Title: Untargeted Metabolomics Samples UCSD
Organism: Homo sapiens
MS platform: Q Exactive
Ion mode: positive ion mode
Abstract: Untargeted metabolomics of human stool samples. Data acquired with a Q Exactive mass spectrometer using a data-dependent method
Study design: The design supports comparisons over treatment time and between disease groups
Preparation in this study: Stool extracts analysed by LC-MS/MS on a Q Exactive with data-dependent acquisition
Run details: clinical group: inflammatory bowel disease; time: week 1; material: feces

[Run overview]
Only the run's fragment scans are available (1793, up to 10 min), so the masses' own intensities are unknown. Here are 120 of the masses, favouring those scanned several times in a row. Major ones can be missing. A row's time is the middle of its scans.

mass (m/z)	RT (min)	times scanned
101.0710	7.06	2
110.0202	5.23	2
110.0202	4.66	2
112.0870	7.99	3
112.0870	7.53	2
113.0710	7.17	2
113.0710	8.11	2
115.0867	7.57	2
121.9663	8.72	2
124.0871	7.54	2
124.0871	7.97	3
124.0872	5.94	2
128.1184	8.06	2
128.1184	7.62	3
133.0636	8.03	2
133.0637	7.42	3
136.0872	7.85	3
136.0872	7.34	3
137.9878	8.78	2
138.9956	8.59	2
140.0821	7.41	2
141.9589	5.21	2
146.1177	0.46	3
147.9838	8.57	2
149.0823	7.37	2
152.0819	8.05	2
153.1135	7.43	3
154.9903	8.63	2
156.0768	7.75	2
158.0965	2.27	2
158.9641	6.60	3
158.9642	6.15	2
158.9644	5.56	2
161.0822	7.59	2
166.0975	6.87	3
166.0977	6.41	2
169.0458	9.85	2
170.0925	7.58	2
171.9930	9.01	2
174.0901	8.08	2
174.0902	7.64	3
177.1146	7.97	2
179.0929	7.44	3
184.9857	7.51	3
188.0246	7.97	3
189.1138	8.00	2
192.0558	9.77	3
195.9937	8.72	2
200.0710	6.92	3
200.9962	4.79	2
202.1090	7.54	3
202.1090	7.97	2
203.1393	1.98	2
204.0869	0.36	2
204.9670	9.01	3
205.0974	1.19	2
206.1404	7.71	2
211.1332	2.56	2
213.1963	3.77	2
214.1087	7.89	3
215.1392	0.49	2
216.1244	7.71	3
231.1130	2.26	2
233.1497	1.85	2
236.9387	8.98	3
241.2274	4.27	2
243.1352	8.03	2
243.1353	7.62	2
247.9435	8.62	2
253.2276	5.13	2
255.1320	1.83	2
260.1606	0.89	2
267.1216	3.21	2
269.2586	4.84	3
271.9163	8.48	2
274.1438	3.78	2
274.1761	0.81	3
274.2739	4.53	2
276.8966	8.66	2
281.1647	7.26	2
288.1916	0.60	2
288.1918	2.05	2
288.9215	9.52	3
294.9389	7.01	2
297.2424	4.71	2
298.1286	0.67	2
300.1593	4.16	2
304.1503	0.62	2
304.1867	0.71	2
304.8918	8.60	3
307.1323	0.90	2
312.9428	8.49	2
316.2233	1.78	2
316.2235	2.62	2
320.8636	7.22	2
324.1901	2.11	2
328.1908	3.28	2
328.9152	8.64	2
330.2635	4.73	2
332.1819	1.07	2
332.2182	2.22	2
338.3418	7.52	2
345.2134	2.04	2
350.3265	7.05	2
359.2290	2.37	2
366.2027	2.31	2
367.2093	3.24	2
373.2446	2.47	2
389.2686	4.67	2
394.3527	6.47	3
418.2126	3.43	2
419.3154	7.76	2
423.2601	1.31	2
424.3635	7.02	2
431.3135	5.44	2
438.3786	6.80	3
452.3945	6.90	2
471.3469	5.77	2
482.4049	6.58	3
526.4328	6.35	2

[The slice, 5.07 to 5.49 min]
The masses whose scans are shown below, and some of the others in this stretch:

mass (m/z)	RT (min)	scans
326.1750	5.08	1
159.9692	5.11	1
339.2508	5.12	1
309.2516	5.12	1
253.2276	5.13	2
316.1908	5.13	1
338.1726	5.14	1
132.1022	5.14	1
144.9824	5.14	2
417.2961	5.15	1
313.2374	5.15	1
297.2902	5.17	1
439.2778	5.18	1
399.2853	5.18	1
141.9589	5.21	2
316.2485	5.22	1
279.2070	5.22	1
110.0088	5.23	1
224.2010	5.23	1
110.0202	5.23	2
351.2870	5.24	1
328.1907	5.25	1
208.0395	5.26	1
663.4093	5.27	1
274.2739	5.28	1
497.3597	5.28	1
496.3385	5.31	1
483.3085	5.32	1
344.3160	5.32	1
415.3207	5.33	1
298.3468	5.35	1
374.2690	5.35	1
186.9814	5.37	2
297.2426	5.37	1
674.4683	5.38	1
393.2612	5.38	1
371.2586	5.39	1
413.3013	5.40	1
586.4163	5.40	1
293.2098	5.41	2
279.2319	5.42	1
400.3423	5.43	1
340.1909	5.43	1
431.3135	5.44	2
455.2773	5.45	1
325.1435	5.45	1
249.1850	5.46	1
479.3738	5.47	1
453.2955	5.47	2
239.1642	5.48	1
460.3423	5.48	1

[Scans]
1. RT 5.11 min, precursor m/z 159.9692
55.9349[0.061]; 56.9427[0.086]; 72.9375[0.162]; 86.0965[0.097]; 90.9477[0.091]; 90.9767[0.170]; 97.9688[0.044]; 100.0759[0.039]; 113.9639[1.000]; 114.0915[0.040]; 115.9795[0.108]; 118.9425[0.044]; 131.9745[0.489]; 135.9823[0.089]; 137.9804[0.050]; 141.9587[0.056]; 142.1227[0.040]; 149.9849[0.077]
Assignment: Likely inorganic or metal-containing ion. (p = 0.80)

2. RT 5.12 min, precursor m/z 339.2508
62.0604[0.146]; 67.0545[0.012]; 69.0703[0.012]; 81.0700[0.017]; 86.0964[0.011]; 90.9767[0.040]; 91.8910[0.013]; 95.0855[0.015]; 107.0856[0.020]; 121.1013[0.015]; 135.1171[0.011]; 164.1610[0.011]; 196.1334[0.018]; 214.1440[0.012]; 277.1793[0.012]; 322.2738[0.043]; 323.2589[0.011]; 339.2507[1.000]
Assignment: Composition C18H36NaO4+; not identified further.

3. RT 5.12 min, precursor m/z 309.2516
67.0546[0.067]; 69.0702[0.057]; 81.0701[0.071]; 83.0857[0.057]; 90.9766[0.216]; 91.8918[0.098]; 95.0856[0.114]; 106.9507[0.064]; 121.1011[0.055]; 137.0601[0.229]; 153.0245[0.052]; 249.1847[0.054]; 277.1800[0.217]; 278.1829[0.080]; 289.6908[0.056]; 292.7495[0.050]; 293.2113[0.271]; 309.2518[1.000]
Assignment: Fragments with one fitting formula: 95.0856 C7H11+, 83.0857 C6H11+, 81.0701 C6H9+, 69.0702 C5H9+, 67.0546 C5H7+. Formula: undetermined. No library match.

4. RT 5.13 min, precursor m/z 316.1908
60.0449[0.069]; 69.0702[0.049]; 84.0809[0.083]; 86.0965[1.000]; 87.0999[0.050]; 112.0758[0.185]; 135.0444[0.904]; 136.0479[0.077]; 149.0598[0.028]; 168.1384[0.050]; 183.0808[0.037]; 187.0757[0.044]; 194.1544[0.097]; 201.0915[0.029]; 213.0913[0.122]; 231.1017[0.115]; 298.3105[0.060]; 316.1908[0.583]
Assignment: Tentative: piperettine (C19H25NO3, [M+H]+), O=C(CCCCC=Cc1ccc2c(c1)OCO2)N1CCCCC1, or a close isomer. Compound class: Benzodioxoles.
Peak formulas, by exact mass: 84.0809 C5H10N+; 86.0965 C5H12N+; 112.0758 C6H10NO+; 135.0444 C8H7O2+ (loss of C11H19NO); 187.0757 C12H11O2+ (loss of C7H15NO); 194.1544 C12H20NO+ (loss of C7H6O2); 213.0913 C14H13O2+ (loss of C5H13NO); 231.1017 C14H15O3+ (loss of C5H11N); 316.1908 C19H26NO3+ precursor

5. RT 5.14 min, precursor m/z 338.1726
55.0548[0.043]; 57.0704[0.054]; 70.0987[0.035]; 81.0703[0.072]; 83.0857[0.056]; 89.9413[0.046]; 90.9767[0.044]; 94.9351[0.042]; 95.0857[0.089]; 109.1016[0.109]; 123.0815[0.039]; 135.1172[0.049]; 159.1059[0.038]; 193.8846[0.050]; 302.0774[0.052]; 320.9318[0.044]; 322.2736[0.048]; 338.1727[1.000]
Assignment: Comes out with scan 4, and together they fit one molecule, C19H25NO3, as [M+H]+ there and [M+Na]+ here. [M+Na]+ of C19H25NO3; best candidate, uncertain: piperettine, O=C(CCCCC=Cc1ccc2c(c1)OCO2)N1CCCCC1. (p = 0.55). Class: Benzodioxoles. This ion alone may not settle the call.
Peak formulas, by exact mass: 55.0548 C4H7+; 57.0704 C4H9+; 81.0703 C6H9+; 83.0857 C6H11+; 95.0857 C7H11+; 109.1016 C8H13+; 123.0815 C8H11O+; 135.1172 C10H15+; 338.1727 C19H25NNaO3+ precursor

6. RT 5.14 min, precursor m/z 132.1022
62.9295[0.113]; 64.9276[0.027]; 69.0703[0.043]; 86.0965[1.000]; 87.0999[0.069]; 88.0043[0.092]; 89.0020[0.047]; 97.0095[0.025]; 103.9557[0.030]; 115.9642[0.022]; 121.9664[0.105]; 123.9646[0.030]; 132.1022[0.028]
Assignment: Likely formula C6H13NO2 ([M+H]+, ion C6H14NO2+). (p = 0.99). Class: Carboxylic acids and derivatives.
Peak formulas, by exact mass: 69.0703 C5H9+ (loss of CH5NO2); 86.0965 C5H12N+ (loss of CH2O2); 132.1022 C6H14NO2+ precursor
Structure candidates for C6H13NO2 [M+H]+, most likely first: Leucine, CC(C)CC(N)C(=O)O (0.40); Isoleucine, CCC(C)C(N)C(=O)O (0.13); something else (0.47)

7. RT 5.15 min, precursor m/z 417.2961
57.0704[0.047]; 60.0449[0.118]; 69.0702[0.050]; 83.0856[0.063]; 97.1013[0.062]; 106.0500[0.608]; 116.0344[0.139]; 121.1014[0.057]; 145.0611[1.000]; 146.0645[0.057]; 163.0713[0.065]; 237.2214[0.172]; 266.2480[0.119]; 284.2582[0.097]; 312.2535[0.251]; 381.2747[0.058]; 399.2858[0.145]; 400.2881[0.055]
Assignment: Likely formula C21H40N2O6 ([M+H]+, ion C21H41N2O6+). (p = 1.00). Class: Carboxylic acids and derivatives.
Peak formulas, by exact mass: 57.0704 C4H9+; 60.0449 C2H6NO+; 69.0702 C5H9+; 83.0856 C6H11+; 97.1013 C7H13+; 106.0500 C3H8NO3+; 116.0344 C4H6NO3+; 121.1014 C9H13+; 145.0611 C5H9N2O3+; 163.0713 C5H11N2O4+; 237.2214 C16H29O+ (loss of C5H12N2O5); 266.2480 C17H32NO+ (loss of C4H9NO5); 284.2582 C17H34NO2+ (loss of C4H7NO4); 312.2535 C18H34NO3+ (loss of C3H7NO3); 381.2747 C21H37N2O4+ (loss of 2 H2O); 399.2858 C21H39N2O5+ (loss of H2O)
Structure candidates for C21H40N2O6 [M+H]+, most likely first: CCCCCCCCCCCCCC(O)CC(=O)NCC(=O)NC(CO)C(=O)O (in silico) (0.15); CC(C)CCCCCCCCCCC(O)CC(=O)NCC(=O)NC(CO)C(=O)O (in silico) (0.06); something else (0.79)

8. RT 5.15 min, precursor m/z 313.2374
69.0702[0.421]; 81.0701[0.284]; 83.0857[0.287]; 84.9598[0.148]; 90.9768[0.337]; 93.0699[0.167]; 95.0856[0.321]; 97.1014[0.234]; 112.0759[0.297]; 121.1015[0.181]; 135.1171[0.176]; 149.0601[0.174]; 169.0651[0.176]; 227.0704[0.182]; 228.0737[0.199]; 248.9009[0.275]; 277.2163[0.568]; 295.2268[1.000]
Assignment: Likely formula C18H32O4 ([M+H]+, ion C18H33O4+). (p = 0.78).
Peak formulas, by exact mass: 69.0702 C5H9+; 81.0701 C6H9+; 83.0857 C6H11+; 93.0699 C7H9+; 95.0856 C7H11+; 97.1014 C7H13+; 121.1015 C9H13+ (loss of C9H20O4); 135.1171 C10H15+ (loss of C8H18O4); 149.0601 C9H9O2+; 277.2163 C18H29O2+ (loss of 2 H2O); 295.2268 C18H31O3+ (loss of H2O)

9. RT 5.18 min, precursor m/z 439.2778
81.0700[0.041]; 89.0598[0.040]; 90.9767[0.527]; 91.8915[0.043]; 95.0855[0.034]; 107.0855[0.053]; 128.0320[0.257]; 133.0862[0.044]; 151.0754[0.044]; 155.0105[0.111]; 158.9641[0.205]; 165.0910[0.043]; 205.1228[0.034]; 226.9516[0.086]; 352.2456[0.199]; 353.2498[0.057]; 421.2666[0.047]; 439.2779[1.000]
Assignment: Appears at about the same time as scan 7, and together they fit one molecule, C21H40N2O6, as [M+H]+ there and [M+Na]+ here. So this ion is probably C21H40N2NaO6+.
Peak formulas, by exact mass: 81.0700 C6H9+; 95.0855 C7H11+; 107.0855 C8H11+; 128.0320 C3H7NNaO3+; 151.0754 C9H11O2+; 165.0910 C10H13O2+; 205.1228 C13H17O2+; 352.2456 C18H35NNaO4+ (loss of C3H5NO2); 421.2666 C21H38N2NaO5+ (loss of H2O); 439.2779 C21H40N2NaO6+ precursor

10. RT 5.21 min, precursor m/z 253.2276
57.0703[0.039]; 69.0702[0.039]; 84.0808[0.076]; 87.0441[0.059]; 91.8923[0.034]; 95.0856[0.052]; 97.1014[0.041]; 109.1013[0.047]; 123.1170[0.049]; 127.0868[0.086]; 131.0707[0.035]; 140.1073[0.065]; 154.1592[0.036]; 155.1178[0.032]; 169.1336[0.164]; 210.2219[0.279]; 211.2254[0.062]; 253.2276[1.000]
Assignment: Ion formula probably C15H29N2O+. (p = 0.87).
Peak formulas, by exact mass: 57.0703 C4H9+ (loss of C11H20N2O); 69.0702 C5H9+ (loss of C10H20N2O); 84.0808 C5H10N+ (loss of C10H19NO); 95.0856 C7H11+ (loss of C8H18N2O); 97.1014 C7H13+ (loss of C8H16N2O); 109.1013 C8H13+ (loss of C7H16N2O); 123.1170 C9H15+ (loss of C6H14N2O); 127.0868 C6H11N2O+ (loss of C9H18); 140.1073 C8H14NO+ (loss of C7H15N); 154.1592 C10H20N+ (loss of C5H9NO); 155.1178 C8H15N2O+ (loss of C7H14); 169.1336 C9H17N2O+ (loss of C6H12); 210.2219 C14H28N+ (loss of HNCO); 253.2276 C15H29N2O+ precursor

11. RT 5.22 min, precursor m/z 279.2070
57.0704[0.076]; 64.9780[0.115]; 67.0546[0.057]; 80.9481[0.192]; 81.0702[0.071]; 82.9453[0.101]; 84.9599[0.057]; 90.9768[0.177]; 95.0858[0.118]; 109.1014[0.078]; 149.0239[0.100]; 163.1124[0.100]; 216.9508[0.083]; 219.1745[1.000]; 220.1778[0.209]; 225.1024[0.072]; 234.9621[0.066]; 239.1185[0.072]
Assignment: Likely formula C16H26N2O2 ([M+H]+, ion C16H27N2O2+). (p = 0.92). Class: Benzene and substituted derivatives. A better scan would help confirm this.
Peak formulas, by exact mass: 57.0704 C4H9+; 67.0546 C5H7+; 81.0702 C6H9+ (loss of C10H18N2O2); 95.0858 C7H11+ (loss of C9H16N2O2); 109.1014 C8H13+ (loss of C8H14N2O2); 163.1124 C11H15O+ (loss of C5H12N2O); 219.1745 C15H23O+ (loss of CH4N2O)
Structure candidates for C16H26N2O2 [M+H]+, most likely first: (3,5-ditert-butyl-4-hydroxyphenyl)methylurea, CC(C)(C)c1cc(CNC(N)=O)cc(C(C)(C)C)c1O (0.27); CN(Cc1cc(C(C)(C)C)c(O)c(C(C)(C)C)c1)N=O (in silico) (0.09); something else (0.64)

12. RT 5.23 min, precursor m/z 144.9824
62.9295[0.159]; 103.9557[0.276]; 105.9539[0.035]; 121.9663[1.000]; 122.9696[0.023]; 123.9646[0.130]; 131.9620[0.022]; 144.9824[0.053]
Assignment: Likely inorganic or metal-containing ion. (p = 0.80)

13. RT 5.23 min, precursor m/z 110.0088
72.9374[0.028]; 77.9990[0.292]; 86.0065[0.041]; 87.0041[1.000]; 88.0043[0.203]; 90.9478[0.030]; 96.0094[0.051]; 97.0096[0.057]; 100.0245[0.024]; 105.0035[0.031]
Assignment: Reads as magnesium adduct ion (MgC3H4NO2+). (p = 0.94)

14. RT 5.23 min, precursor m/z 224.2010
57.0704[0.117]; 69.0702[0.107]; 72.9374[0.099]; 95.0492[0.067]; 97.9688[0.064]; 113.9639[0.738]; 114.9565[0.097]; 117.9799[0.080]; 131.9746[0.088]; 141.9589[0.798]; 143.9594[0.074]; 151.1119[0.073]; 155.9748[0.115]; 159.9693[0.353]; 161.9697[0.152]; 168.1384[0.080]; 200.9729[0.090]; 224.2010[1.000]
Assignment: Composition C14H26NO+; not identified further. Much of the strong signal is not assigned to this ion.

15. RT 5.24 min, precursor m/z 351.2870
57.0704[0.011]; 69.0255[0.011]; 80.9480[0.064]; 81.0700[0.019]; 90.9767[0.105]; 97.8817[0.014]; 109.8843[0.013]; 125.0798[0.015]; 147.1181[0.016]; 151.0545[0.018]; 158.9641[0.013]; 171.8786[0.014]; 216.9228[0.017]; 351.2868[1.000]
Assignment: Fragments with one fitting formula: 81.0700 C6H9+, 57.0704 C4H9+. Formula: undetermined. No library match.

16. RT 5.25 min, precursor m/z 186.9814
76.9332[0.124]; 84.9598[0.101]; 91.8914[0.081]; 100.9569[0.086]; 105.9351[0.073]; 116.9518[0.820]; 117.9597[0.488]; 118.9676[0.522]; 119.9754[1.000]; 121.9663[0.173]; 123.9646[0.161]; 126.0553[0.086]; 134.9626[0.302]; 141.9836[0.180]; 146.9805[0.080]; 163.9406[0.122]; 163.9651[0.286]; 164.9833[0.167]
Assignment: Likely inorganic or metal-containing ion. (p = 0.80)

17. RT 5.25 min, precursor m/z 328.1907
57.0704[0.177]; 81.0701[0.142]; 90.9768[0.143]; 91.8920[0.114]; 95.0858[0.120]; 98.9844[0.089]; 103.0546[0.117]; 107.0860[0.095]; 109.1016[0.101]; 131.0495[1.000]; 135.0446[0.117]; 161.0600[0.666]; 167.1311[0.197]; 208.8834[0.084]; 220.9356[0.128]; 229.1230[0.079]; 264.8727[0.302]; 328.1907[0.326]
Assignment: Composition C20H26NO3+; not identified further. (p = 0.99). Class: Benzodioxoles.
Peak formulas, by exact mass: 57.0704 C4H9+; 81.0701 C6H9+; 95.0858 C7H11+; 103.0546 C8H7+; 107.0860 C8H11+; 109.1016 C8H13+; 131.0495 C9H7O+ (loss of C11H19NO2); 135.0446 C8H7O2+ (loss of C12H19NO); 161.0600 C10H9O2+ (loss of C10H17NO); 229.1230 C15H17O2+ (loss of C5H9NO); 328.1907 C20H26NO3+ precursor

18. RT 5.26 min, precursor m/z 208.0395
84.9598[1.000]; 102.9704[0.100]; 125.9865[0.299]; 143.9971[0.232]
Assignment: Reads as calcium adduct ion (CaC7H10N3O2+). (p = 0.80)

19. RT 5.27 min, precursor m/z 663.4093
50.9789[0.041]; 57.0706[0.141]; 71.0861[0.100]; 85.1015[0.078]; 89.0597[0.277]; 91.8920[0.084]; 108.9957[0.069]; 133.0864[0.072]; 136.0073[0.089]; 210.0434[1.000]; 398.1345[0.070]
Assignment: Fragments with one fitting formula: 133.0864 C6H13O3+, 89.0597 C4H9O2+, 85.1015 C6H13+, 71.0861 C5H11+. Often a marker: 89.0597 (polyethylene glycol unit); isomers are possible. Formula: undetermined. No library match.

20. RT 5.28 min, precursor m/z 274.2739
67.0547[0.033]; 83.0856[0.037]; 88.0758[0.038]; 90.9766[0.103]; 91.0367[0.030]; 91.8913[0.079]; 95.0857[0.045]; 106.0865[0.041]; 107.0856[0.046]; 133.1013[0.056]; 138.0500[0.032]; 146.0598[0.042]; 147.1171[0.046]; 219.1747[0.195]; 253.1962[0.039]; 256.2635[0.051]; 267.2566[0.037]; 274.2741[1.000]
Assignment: Composition C16H36NO2+; not identified further. A better scan would help confirm this.

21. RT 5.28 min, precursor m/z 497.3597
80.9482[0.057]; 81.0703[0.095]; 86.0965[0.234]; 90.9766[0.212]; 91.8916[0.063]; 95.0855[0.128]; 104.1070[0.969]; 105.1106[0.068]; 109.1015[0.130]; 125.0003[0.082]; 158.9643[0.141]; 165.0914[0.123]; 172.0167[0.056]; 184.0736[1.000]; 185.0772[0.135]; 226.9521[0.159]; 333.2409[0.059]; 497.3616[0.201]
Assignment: Fragments with one fitting formula: 165.0914 C10H13O2+, 109.1015 C8H13+, 104.1070 C5H14NO+, 95.0855 C7H11+, 86.0965 C5H12N+, 81.0703 C6H9+. Often a marker: 104.1070 (choline); isomers are possible. Formula: undetermined. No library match.

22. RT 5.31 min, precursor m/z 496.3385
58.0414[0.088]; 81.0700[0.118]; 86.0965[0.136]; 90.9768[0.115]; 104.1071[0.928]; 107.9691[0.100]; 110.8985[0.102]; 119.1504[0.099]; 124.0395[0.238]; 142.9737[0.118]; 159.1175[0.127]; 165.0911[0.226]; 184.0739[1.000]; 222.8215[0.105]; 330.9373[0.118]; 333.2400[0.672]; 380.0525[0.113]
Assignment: lysophosphatidylcholine; LPC 16:0; C24H50NO7P; [M+H]+. The spectrum gives chain length, not branching or attachment site.
Peak formulas, by exact mass: 81.0700 C6H9+; 86.0965 C5H12N+; 104.1071 C5H14NO+; 124.0395 C6H6NO2+; 142.9737 CH4O6P+; 159.1175 C12H15+; 165.0911 C10H13O2+; 184.0739 C5H15NO4P+

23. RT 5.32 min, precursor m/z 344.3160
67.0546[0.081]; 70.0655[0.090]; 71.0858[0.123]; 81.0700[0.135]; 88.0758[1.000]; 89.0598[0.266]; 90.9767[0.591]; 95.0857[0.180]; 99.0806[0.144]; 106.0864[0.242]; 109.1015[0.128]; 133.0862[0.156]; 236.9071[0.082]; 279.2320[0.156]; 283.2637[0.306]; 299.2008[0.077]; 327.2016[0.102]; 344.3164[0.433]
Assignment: Likely formula C20H41NO3 ([M+H]+, ion C20H42NO3+). (p = 0.72). Class: Fatty Acyls.
Peak formulas, by exact mass: 67.0546 C5H7+; 70.0655 C4H8N+; 71.0858 C5H11+; 81.0700 C6H9+; 88.0758 C4H10NO+; 95.0857 C7H11+; 99.0806 C6H11O+; 106.0864 C4H12NO2+; 109.1015 C8H13+; 283.2637 C18H35O2+ (loss of C2H7NO); 344.3164 C20H42NO3+ precursor
Structure candidates for C20H41NO3 [M+H]+, most likely first: N,N-bis(2-hydroxyethyl)hexadecanamide, CCCCCCCCCCCCCCCC(=O)N(CCO)CCO (0.34); something else (0.66)

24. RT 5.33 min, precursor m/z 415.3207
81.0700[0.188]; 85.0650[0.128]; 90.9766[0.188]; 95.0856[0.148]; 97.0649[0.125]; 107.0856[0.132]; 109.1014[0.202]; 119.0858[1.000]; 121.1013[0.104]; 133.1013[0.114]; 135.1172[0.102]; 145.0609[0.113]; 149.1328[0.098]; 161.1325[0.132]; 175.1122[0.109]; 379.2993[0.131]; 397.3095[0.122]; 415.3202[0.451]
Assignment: Composition C27H43O3+; not identified further. (p = 0.99).
Peak formulas, by exact mass: 81.0700 C6H9+; 85.0650 C5H9O+; 95.0856 C7H11+; 97.0649 C6H9O+; 107.0856 C8H11+; 109.1014 C8H13+; 119.0858 C9H11+; 121.1013 C9H13+; 133.1013 C10H13+; 135.1172 C10H15+; 149.1328 C11H17+; 161.1325 C12H17+; 175.1122 C12H15O+; 379.2993 C27H39O+ (loss of 2 H2O); 397.3095 C27H41O2+ (loss of H2O); 415.3202 C27H43O3+ precursor

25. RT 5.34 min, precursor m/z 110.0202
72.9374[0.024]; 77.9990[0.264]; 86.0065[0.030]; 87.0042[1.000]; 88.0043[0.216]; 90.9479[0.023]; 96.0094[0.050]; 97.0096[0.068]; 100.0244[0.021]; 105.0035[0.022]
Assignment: Likely inorganic or metal-containing ion. (p = 0.91)

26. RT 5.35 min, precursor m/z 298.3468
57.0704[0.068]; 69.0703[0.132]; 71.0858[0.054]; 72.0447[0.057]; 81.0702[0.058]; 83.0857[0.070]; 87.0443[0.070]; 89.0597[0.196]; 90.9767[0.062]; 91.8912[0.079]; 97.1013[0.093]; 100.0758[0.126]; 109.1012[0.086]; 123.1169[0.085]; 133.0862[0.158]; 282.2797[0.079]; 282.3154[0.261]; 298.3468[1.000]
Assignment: Composition C20H44N+; not identified further.

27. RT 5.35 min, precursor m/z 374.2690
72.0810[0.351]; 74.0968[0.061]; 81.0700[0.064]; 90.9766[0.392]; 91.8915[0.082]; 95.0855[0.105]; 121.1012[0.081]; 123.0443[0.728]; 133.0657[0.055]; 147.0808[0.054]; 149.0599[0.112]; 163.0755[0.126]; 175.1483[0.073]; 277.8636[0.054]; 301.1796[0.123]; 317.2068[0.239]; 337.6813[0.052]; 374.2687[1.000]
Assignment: Likely formula C23H35NO3 ([M+H]+, ion C23H36NO3+). (p = 0.84).
Peak formulas, by exact mass: 72.0810 C4H10N+; 74.0968 C4H12N+; 81.0700 C6H9+; 95.0855 C7H11+; 121.1012 C9H13+; 123.0443 C7H7O2+; 133.0657 C9H9O+; 147.0808 C10H11O+; 149.0599 C9H9O2+; 163.0755 C10H11O2+; 175.1483 C13H19+ (loss of C10H17NO3); 301.1796 C19H25O3+ (loss of C4H11N); 374.2687 C23H36NO3+ precursor

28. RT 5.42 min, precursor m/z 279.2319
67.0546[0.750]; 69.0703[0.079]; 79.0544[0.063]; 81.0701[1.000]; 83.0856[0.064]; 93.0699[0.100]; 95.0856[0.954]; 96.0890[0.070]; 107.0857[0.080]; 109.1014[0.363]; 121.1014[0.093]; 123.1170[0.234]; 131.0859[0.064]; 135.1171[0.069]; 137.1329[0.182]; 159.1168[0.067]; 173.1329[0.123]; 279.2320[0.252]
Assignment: Composition C18H31O2+; not identified further. (p = 1.00). Class: Fatty Acyls.
Peak formulas, by exact mass: 67.0546 C5H7+; 69.0703 C5H9+; 79.0544 C6H7+; 81.0701 C6H9+ (loss of C12H22O2); 83.0856 C6H11+ (loss of C12H20O2); 93.0699 C7H9+ (loss of C11H22O2); 95.0856 C7H11+ (loss of C11H20O2); 107.0857 C8H11+ (loss of C10H20O2); 109.1014 C8H13+ (loss of C10H18O2); 121.1014 C9H13+ (loss of C9H18O2); 123.1170 C9H15+ (loss of C9H16O2); 131.0859 C10H11+; 135.1171 C10H15+ (loss of C8H16O2); 137.1329 C10H17+ (loss of C8H14O2); 279.2320 C18H31O2+ precursor

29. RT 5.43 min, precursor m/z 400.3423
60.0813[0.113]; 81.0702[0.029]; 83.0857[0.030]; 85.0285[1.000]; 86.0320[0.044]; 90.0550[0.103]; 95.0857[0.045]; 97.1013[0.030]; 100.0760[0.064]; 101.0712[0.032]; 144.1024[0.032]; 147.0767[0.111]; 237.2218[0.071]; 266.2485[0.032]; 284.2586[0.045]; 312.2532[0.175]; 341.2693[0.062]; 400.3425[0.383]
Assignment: Fragments are those of a acylcarnitine. Mass fits CAR 16:0, C23H45NO4, as [M+H]+. Branching and the place of the chain on the backbone are not determined.
Peak formulas, by exact mass: 60.0813 C3H10N+; 85.0285 C4H5O2+; 90.0550 C3H8NO2+; 95.0857 C7H11+; 100.0760 C5H10NO+; 237.2218 C16H29O+ (loss of C7H17NO3); 284.2586 C17H34NO2+ (loss of C6H12O2); 312.2532 C18H34NO3+ (loss of C5H12O); 341.2693 C20H37O4+ (loss of C3H9N); 400.3425 C23H46NO4+ precursor

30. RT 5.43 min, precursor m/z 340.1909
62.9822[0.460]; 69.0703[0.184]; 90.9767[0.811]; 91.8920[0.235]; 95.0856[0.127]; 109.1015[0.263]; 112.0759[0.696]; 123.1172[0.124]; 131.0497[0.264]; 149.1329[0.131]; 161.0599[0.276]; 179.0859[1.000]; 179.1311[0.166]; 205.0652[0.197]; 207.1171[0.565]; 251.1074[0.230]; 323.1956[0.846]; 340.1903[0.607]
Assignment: Ion formula probably C21H26NO3+. (p = 0.73).
Peak formulas, by exact mass: 69.0703 C5H9+; 95.0856 C7H11+; 109.1015 C8H13+; 112.0759 C6H10NO+; 123.1172 C9H15+; 131.0497 C9H7O+; 149.1329 C11H17+ (loss of C10H9NO3); 161.0599 C10H9O2+ (loss of C11H17NO); 179.0859 C14H11+ (loss of C7H15NO3); 179.1311 C11H17NO+•; 207.1171 C16H15+ (loss of C5H11NO3); 251.1074 C17H15O2+ (loss of C4H11NO); 340.1903 C21H26NO3+ precursor

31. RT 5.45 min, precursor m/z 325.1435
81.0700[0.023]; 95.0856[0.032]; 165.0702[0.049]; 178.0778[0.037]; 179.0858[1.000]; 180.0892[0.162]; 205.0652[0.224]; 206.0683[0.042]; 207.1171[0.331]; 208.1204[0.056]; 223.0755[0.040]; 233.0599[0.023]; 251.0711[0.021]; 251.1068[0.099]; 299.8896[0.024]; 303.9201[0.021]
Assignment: Likely formula C20H20O4 ([M+H]+, ion C20H21O4+). (p = 0.96).
Peak formulas, by exact mass: 165.0702 C13H9+ (loss of C7H12O4); 179.0858 C14H11+ (loss of C6H10O4); 205.0652 C15H9O+ (loss of C5H12O3); 207.1171 C16H15+ (loss of C4H6O4); 251.1068 C17H15O2+ (loss of C3H6O2)

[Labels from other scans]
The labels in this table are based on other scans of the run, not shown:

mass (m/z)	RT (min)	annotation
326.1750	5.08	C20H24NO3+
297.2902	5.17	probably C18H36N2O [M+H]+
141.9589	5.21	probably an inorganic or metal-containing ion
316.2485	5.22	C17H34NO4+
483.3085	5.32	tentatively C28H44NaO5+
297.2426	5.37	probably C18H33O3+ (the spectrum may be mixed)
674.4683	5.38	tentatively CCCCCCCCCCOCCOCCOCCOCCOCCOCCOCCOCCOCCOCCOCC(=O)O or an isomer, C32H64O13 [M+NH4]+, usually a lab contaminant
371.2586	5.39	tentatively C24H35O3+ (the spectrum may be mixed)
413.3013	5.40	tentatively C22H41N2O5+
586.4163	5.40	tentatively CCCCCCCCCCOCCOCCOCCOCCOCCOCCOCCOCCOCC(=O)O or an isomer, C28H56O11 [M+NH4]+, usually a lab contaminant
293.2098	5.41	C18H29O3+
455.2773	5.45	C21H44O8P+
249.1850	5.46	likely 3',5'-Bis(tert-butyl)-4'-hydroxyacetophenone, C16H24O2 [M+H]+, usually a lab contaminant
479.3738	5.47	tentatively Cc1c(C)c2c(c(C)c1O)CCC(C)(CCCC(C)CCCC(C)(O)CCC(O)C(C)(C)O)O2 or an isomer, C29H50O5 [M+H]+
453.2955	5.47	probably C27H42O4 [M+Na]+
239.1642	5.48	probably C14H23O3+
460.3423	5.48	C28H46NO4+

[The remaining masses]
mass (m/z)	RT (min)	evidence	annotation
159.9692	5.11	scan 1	probably an inorganic or metal-containing ion
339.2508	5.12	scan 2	probably C18H36NaO4+
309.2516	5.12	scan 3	unknown
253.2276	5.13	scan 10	tentatively C15H29N2O+
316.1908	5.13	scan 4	tentatively piperettine or an isomer, C19H25NO3 [M+H]+
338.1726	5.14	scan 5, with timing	probably [M+Na]+ of the molecule that gives 316.1908 (tentatively piperettine or an isomer)
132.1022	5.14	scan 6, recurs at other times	probably C6H13NO2 [M+H]+ (perhaps background, or a peak's tail)
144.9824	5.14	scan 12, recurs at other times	probably an inorganic or metal-containing ion (perhaps background, or a peak's tail)
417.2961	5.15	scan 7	probably C21H40N2O6 [M+H]+
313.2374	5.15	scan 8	probably C18H32O4 [M+H]+
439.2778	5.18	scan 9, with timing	probably [M+Na]+ of the molecule that gives 417.2961 (C21H40N2O6)
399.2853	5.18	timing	probably [M+H-H2O]+ of the molecule that gives 417.2961 (C21H40N2O6)
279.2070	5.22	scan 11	probably C16H26N2O2 [M+H]+
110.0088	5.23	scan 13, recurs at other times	probably a magnesium adduct ion (perhaps background, or a peak's tail)
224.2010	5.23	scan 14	probably C14H26NO+ (the spectrum may be mixed)
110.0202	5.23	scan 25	probably an inorganic or metal-containing ion
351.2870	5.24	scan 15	unknown
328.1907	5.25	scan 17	C20H26NO3+
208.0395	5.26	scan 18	probably a calcium adduct ion
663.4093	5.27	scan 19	unknown
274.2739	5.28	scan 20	probably C16H36NO2+
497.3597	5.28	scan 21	unknown
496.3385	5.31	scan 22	LPC 16:0, C24H50NO7P [M+H]+
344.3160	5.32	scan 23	probably C20H41NO3 [M+H]+
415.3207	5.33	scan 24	C27H43O3+
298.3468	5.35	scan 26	probably C20H44N+
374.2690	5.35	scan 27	probably C23H35NO3 [M+H]+
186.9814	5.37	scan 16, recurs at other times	probably an inorganic or metal-containing ion (perhaps background, or a peak's tail)
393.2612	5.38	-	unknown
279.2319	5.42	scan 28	C18H31O2+
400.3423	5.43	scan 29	CAR 16:0, C23H45NO4 [M+H]+
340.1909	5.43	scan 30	tentatively C21H26NO3+
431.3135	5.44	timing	probably [M+H]+ of the molecule that gives 453.2955 (C27H42O4)
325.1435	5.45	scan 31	probably C20H20O4 [M+H]+

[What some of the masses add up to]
- At 5.13 min, 2 masses probably come from one molecule, tentatively piperettine or an isomer (C19H25NO3): 316.1908 [M+H]+ and 338.1726 [M+Na]+.
- At 5.15 min, 3 masses probably come from one molecule, C21H40N2O6: 417.2961 [M+H]+, 439.2778 [M+Na]+ and 399.2853 [M+H-H2O]+.
- At 5.47 min, 2 masses probably come from one molecule, C27H42O4: 453.2955 [M+Na]+ and 431.3135 [M+H]+.